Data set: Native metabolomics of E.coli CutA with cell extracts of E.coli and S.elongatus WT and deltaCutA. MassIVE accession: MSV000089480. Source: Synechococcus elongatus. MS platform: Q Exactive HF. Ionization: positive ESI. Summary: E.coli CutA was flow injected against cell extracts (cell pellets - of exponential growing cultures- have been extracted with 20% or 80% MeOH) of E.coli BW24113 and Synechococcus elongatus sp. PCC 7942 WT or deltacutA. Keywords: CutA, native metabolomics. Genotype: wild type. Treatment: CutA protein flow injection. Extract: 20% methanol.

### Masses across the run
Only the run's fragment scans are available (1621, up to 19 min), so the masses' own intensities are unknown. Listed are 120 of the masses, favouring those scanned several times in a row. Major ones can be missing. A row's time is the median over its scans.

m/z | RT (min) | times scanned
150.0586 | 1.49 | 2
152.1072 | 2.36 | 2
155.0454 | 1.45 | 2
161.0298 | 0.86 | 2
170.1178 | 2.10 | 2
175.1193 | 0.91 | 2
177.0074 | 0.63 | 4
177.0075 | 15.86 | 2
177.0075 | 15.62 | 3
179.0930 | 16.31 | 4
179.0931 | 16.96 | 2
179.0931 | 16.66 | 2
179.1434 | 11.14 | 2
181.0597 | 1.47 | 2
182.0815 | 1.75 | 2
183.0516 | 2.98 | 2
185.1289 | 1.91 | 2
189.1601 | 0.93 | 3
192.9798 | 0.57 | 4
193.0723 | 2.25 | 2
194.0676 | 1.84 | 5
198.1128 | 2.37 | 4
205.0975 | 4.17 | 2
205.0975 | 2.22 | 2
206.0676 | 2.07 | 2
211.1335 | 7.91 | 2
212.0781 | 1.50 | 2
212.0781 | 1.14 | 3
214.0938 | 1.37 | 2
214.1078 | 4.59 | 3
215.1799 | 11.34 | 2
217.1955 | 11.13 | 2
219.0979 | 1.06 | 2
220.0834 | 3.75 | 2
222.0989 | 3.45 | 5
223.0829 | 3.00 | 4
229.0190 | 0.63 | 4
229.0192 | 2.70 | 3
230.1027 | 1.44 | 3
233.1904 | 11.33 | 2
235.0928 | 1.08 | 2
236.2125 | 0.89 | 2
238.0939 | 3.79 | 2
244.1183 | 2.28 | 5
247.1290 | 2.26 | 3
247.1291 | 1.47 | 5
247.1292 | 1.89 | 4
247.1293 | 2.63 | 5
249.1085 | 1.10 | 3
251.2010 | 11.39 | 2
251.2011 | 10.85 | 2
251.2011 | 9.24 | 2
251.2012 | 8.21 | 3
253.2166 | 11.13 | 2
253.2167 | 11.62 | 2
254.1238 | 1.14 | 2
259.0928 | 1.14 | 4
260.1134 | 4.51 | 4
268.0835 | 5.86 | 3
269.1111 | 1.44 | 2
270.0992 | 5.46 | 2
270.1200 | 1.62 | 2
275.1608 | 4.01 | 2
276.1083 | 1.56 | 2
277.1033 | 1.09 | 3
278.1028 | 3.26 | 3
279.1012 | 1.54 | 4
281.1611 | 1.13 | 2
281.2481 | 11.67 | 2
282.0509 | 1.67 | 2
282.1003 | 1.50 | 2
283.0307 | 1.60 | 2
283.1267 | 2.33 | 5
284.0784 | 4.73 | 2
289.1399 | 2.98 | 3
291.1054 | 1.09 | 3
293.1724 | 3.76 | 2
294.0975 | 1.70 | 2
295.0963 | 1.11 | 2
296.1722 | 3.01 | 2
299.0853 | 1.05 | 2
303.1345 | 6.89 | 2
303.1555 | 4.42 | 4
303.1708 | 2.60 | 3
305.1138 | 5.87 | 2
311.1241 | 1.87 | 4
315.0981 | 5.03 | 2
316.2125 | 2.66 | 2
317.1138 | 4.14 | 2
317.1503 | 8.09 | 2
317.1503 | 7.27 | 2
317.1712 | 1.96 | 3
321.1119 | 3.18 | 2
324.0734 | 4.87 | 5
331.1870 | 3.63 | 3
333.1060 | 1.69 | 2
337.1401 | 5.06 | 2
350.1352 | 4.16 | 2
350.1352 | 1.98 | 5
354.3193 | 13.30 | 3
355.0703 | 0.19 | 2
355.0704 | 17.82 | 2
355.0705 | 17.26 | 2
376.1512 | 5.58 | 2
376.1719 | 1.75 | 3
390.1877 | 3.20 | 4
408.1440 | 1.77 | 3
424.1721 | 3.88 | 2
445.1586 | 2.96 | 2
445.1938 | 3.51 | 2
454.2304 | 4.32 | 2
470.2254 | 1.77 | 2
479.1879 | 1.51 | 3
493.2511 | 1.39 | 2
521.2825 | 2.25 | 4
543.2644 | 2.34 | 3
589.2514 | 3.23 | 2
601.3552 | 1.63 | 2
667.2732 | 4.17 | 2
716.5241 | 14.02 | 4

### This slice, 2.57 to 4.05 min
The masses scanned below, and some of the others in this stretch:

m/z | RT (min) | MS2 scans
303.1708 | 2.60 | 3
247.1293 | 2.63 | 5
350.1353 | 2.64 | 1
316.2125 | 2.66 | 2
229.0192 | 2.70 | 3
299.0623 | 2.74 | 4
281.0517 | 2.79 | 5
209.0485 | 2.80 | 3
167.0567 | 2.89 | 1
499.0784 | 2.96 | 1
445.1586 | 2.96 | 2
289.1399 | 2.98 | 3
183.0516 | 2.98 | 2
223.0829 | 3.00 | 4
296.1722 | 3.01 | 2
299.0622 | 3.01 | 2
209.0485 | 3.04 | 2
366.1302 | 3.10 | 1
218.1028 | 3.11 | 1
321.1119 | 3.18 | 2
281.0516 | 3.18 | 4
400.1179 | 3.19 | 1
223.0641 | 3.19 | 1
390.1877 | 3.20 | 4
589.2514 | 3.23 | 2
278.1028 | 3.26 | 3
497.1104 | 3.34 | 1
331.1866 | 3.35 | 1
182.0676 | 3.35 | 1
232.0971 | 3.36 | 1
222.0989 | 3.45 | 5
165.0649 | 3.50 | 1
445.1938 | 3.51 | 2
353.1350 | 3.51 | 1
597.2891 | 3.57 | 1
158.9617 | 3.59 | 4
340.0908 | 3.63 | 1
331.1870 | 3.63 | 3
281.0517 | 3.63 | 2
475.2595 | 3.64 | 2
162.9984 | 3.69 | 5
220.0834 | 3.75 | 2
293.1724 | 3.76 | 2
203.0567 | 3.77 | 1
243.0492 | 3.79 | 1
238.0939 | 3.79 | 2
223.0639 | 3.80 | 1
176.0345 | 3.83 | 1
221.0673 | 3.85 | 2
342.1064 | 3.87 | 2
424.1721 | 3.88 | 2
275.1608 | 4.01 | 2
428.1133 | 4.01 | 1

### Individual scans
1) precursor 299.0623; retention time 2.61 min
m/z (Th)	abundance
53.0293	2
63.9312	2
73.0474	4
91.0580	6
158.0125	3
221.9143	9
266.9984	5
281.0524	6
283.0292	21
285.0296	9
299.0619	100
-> Likely metal adduct ion. (p = 0.52)

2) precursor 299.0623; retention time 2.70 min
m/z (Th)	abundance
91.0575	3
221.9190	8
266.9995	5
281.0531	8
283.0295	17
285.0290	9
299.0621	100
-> Likely metal adduct ion. (p = 0.52)

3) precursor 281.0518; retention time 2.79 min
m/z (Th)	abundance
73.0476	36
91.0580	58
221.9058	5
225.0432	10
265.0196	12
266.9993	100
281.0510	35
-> Likely siloxane background ion. (p = 0.95)

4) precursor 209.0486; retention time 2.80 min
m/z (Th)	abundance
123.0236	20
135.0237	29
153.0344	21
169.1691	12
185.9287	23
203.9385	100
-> Likely inorganic or metal-containing ion. This scan alone may not settle the call. (p = 0.78)

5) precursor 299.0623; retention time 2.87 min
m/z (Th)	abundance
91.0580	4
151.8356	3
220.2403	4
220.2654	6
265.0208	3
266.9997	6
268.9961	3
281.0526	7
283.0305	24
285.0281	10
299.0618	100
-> Likely metal adduct ion. (p = 0.52)

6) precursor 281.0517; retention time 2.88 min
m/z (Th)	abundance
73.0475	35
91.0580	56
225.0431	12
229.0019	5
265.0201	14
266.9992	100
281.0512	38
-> Likely siloxane background ion. (p = 0.95)

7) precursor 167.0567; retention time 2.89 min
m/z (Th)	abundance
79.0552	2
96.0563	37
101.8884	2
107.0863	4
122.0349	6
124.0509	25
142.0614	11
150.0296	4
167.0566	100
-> The ion is C6H7N4O2+. May be an in-source fragment. (p = 1.00).
Peak assignments: 167.0566: precursor; 150.0296: C6H4N3O2+; 124.0509: C5H6N3O+; 122.0349: C5H4N3O+; 96.0563: C4H6N3+

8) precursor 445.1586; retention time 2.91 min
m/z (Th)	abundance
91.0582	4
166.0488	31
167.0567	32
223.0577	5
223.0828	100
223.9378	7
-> Tentative composition C18H21N8O6+. (p = 0.57).
Peak assignments: 223.0828: C9H11N4O3+; 223.0577: C7H7N6O3+; 167.0567: C6H7N4O2+; 166.0488: C6H6N4O2+•

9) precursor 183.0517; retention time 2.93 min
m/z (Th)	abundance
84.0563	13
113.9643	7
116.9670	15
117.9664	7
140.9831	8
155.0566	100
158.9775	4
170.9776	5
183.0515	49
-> Tentative composition C6H7N4O3+. The call may need more than this one scan. (p = 0.83).
Candidates for C6H6N4O3 [M+H]+, with the chance of each: 7-hydroxy-4a,5-dihydro-1H-pteridine-2,4-dione, O=C1NC(=O)C2NC=C(O)N=C2N1: 0.05; 1,4a,5,7-tetrahydropyrimido[5,4-d]pyrimidine-2,4,6-trione, O=C1NC(=O)C2NC(=O)NC=C2N1: 0.04; 1,5,7,8-tetrahydropteridine-2,4,6-trione, O=C1CNc2[nH]c(=O)[nH]c(=O)c2N1: 0.04; 7-hydroxy-1,5,7,8-tetrahydropteridine-2,6-dione, O=C1Nc2cnc(=O)[nH]c2NC1O: 0.03; 7-hydroxy-3,5,7,8-tetrahydropteridine-4,6-dione, O=C1Nc2c(nc[nH]c2=O)NC1O: 0.03; none of these: 0.81
Peak assignments: 183.0515: precursor; 155.0566: C5H7N4O2+; 84.0563: C3H6N3+

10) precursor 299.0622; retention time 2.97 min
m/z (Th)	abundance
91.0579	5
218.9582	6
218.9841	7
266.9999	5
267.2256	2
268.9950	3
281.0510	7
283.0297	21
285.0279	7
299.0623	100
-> Likely metal adduct ion. (p = 0.52)

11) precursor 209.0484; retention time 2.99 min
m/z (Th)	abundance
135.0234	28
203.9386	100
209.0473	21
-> Likely inorganic or metal-containing ion. This scan alone may not settle the call. (p = 0.78)

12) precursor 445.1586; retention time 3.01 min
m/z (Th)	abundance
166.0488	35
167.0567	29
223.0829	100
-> Tentative composition C18H21N8O6+. (p = 0.57).
Peak assignments: 223.0829: C9H11N4O3+; 167.0567: C6H7N4O2+; 166.0488: C6H6N4O2+•

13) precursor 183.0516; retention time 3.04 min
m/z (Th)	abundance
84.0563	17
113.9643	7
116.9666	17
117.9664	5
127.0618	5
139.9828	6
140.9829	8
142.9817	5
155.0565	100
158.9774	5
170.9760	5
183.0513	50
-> Tentative composition C6H7N4O3+. The call may need more than this one scan. (p = 0.84).
Candidates for C6H6N4O3 [M+H]+, with the chance of each: 7-hydroxy-4a,5-dihydro-1H-pteridine-2,4-dione, O=C1NC(=O)C2NC=C(O)N=C2N1: 0.05; 1,4a,5,7-tetrahydropyrimido[5,4-d]pyrimidine-2,4,6-trione, O=C1NC(=O)C2NC(=O)NC=C2N1: 0.04; 1,5,7,8-tetrahydropteridine-2,4,6-trione, O=C1CNc2[nH]c(=O)[nH]c(=O)c2N1: 0.04; 7-hydroxy-1,5,7,8-tetrahydropteridine-2,6-dione, O=C1Nc2cnc(=O)[nH]c2NC1O: 0.03; 7-hydroxy-3,5,7,8-tetrahydropteridine-4,6-dione, O=C1Nc2c(nc[nH]c2=O)NC1O: 0.03; none of these: 0.81
Peak assignments: 183.0513: precursor; 155.0565: C5H7N4O2+; 127.0618: C4H7N4O+; 84.0563: C3H6N3+

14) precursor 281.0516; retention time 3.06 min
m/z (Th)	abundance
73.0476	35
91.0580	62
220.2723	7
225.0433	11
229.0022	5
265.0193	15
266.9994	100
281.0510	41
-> Likely siloxane background ion. (p = 0.95)

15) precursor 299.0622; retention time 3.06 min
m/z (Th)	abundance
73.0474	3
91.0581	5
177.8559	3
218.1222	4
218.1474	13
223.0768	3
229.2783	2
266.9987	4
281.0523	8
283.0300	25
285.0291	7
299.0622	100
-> Likely metal adduct ion. (p = 0.52)

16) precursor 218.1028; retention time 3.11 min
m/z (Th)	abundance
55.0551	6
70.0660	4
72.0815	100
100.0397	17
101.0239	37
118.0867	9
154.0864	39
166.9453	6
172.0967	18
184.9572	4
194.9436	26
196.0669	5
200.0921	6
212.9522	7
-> [M+H]+ of C9H15NO5, probably 2-(3-carboxypropanoylamino)-3-methylbutanoic acid, CC(C)C(NC(=O)CCC(=O)O)C(=O)O. (p = 0.71). Class: Carboxylic acids and derivatives.
Candidates for C9H15NO5 [M+H]+, with the chance of each: 2-(3-carboxypropanoylamino)-3-methylbutanoic acid, CC(C)C(NC(=O)CCC(=O)O)C(=O)O: 0.71; none of these: 0.29
Peak assignments: 200.0921: C9H14NO4+; 172.0967: C8H14NO3+; 154.0864: C8H12NO2+; 118.0867: C5H12NO2+ (piece *NC(C(=O)O)C(C)C); 101.0239: C4H5O3+ (piece *C(=O)CCC(=O)O); 100.0397: C4H6NO2+; 72.0815: C4H10N+ valine immonium; 70.0660: C4H8N+; 55.0551: C4H7+

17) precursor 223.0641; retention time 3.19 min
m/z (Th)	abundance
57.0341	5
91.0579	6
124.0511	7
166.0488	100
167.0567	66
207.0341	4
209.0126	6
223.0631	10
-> Fragments with one fitting formula: 124.0511 C5H6N3O+. No formula scored well. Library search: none.

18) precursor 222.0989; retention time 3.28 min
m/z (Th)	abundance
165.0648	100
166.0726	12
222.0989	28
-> [M+H]+ of C9H11N5O2; best candidate, uncertain: Isosepiapterin, CCC(=O)C1=Nc2c([nH]c(N)nc2=O)NC1. (p = 0.54). Class: Pteridines and derivatives.
Candidates, with the chance of each: Isosepiapterin, CCC(=O)C1=Nc2c([nH]c(N)nc2=O)NC1 as [M+H]+: 0.54; Dihydrobiopterin, CC(O)C(O)C1=Nc2c([nH]c(N)nc2=O)NC1 as [M+H-H2O]+: 0.03; none of these: 0.43
Peak assignments: 222.0989: precursor; 166.0726: C6H8N5O+; 165.0648: C6H7N5O+•

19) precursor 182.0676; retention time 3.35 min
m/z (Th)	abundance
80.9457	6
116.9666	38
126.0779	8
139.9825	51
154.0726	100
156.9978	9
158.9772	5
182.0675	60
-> Tentative composition C6H8N5O2+. (p = 0.55).
Candidates for C6H7N5O2 [M+H]+, with the chance of each: 2-amino-3,5,7,8-tetrahydropteridine-4,6-dione, Nc1nc2c(c(=O)[nH]1)NC(=O)CN2: 0.28; 2,4-diamino-5H-pyrimido[4,5-b][1,4]oxazin-6-one, Nc1nc(N)c2c(n1)OCC(=O)N2: 0.04; none of these: 0.68
Peak assignments: 182.0675: precursor; 154.0726: C5H8N5O+

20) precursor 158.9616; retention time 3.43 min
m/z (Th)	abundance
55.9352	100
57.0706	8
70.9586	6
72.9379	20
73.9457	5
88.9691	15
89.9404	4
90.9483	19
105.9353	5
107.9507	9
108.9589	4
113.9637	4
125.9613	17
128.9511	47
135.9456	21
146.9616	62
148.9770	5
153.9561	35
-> Likely salt cluster ion. (p = 0.80)

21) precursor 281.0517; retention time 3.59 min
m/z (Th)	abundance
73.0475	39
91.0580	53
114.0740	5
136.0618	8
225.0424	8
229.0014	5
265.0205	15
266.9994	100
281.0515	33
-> Likely siloxane background ion. (p = 0.95)

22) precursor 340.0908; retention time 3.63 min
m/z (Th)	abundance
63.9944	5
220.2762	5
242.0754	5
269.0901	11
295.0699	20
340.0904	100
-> Mass differences fit CH3NO to 295.0699. Candidate ion formulas, none certain: C15H13F3N3O3+, score 0.88. Top candidate: [M+H]+ of C15H12F3N3O3. If C15H13F3N3O3+: fragment formulas: 295.0699 C14H10F3N2O2+, 269.0901 C13H12F3N2O+. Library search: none.

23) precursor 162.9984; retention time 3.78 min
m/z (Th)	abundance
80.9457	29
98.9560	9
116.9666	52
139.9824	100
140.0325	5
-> Likely inorganic or metal-containing ion. (p = 0.80)

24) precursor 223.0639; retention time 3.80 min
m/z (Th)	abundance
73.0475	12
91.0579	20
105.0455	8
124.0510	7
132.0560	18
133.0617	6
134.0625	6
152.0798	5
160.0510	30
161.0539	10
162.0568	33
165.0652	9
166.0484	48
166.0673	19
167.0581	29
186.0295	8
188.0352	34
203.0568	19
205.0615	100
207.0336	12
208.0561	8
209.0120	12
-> Mass differences fit HF to 203.0568. Fragments with one fitting formula: 132.0560 C7H6N3+, 124.0510 C5H6N3O+. No formula scored well. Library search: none.

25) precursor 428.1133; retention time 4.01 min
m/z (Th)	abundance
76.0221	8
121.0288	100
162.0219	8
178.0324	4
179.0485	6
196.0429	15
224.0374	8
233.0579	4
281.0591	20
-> Candidate ion formulas, none certain: C17H22N3O8S+, score 0.37. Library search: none. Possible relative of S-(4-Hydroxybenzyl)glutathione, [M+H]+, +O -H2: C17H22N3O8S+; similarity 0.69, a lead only.

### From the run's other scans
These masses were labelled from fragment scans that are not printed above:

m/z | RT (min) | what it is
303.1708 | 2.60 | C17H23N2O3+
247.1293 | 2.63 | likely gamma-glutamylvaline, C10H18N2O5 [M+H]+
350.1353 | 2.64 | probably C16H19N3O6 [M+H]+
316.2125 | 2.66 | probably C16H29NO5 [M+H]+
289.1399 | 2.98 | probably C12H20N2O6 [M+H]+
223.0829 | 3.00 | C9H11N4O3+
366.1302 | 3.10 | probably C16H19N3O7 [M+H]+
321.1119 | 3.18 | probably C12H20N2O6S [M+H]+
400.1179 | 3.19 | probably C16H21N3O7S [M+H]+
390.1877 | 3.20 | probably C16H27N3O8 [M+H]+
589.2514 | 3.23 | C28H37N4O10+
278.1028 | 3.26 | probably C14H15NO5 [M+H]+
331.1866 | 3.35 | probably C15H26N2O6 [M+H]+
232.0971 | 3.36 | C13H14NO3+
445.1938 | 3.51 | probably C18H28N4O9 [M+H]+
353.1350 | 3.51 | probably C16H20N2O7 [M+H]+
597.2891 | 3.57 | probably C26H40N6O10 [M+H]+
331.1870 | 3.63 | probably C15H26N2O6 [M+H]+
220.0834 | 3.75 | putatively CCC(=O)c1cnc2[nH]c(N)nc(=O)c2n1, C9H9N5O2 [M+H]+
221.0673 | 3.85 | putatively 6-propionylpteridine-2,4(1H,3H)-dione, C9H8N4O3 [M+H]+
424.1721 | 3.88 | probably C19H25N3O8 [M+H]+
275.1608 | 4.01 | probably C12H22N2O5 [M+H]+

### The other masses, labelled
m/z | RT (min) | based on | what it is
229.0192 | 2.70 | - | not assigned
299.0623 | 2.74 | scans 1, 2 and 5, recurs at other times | probably a metal adduct ion (perhaps background, or a peak's tail)
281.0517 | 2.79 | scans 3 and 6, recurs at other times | probably a siloxane background ion (perhaps background, or a peak's tail)
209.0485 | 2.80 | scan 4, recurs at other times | probably an inorganic or metal-containing ion (perhaps background, or a peak's tail)
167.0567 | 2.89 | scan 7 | C6H7N4O2+
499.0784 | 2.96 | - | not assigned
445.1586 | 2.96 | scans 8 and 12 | tentatively C18H21N8O6+
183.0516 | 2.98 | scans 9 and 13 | tentatively C6H7N4O3+
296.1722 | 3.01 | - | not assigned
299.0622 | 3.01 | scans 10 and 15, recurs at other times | probably a metal adduct ion (perhaps background, or a peak's tail)
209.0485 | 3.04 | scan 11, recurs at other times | probably an inorganic or metal-containing ion (perhaps background, or a peak's tail)
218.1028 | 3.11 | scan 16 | likely 2-(3-carboxypropanoylamino)-3-methylbutanoic acid, C9H15NO5 [M+H]+
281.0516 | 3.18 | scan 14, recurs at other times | probably a siloxane background ion (perhaps background, or a peak's tail)
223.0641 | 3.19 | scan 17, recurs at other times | not assigned (perhaps background, or a peak's tail)
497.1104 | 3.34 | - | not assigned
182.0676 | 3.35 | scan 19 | tentatively C6H8N5O2+
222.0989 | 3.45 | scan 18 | tentatively Isosepiapterin, C9H11N5O2 [M+H]+
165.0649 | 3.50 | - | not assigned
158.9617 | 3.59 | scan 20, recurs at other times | probably a salt cluster ion (perhaps background, or a peak's tail)
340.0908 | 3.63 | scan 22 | not assigned
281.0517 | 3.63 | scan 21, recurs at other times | probably a siloxane background ion (perhaps background, or a peak's tail)
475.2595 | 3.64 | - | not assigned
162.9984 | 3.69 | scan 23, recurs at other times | probably an inorganic or metal-containing ion (perhaps background, or a peak's tail)
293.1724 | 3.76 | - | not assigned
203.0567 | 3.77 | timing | probably [M+H-NH3]+ of the molecule that gives 220.0834 (putatively CCC(=O)c1cnc2[nH]c(N)nc(=O)c2n1)
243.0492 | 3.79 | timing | probably [M+Na]+ of the molecule that gives 221.0673 (putatively 6-propionylpteridine-2,4(1H,3H)-dione)
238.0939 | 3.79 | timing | probably [M+NH4]+ of the molecule that gives 221.0673 (putatively 6-propionylpteridine-2,4(1H,3H)-dione)
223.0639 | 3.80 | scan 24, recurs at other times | not assigned (perhaps background, or a peak's tail)
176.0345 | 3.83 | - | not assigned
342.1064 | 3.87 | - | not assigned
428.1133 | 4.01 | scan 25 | not assigned

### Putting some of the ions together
- At 3.75 min, 2 masses probably come from one molecule, putatively CCC(=O)c1cnc2[nH]c(N)nc(=O)c2n1 (C9H9N5O2): 220.0834 [M+H]+ and 203.0567 [M+H-NH3]+.
- At 3.85 min, 3 masses probably come from one molecule, putatively 6-propionylpteridine-2,4(1H,3H)-dione (C9H8N4O3): 221.0673 [M+H]+, 243.0492 [M+Na]+ and 238.0939 [M+NH4]+.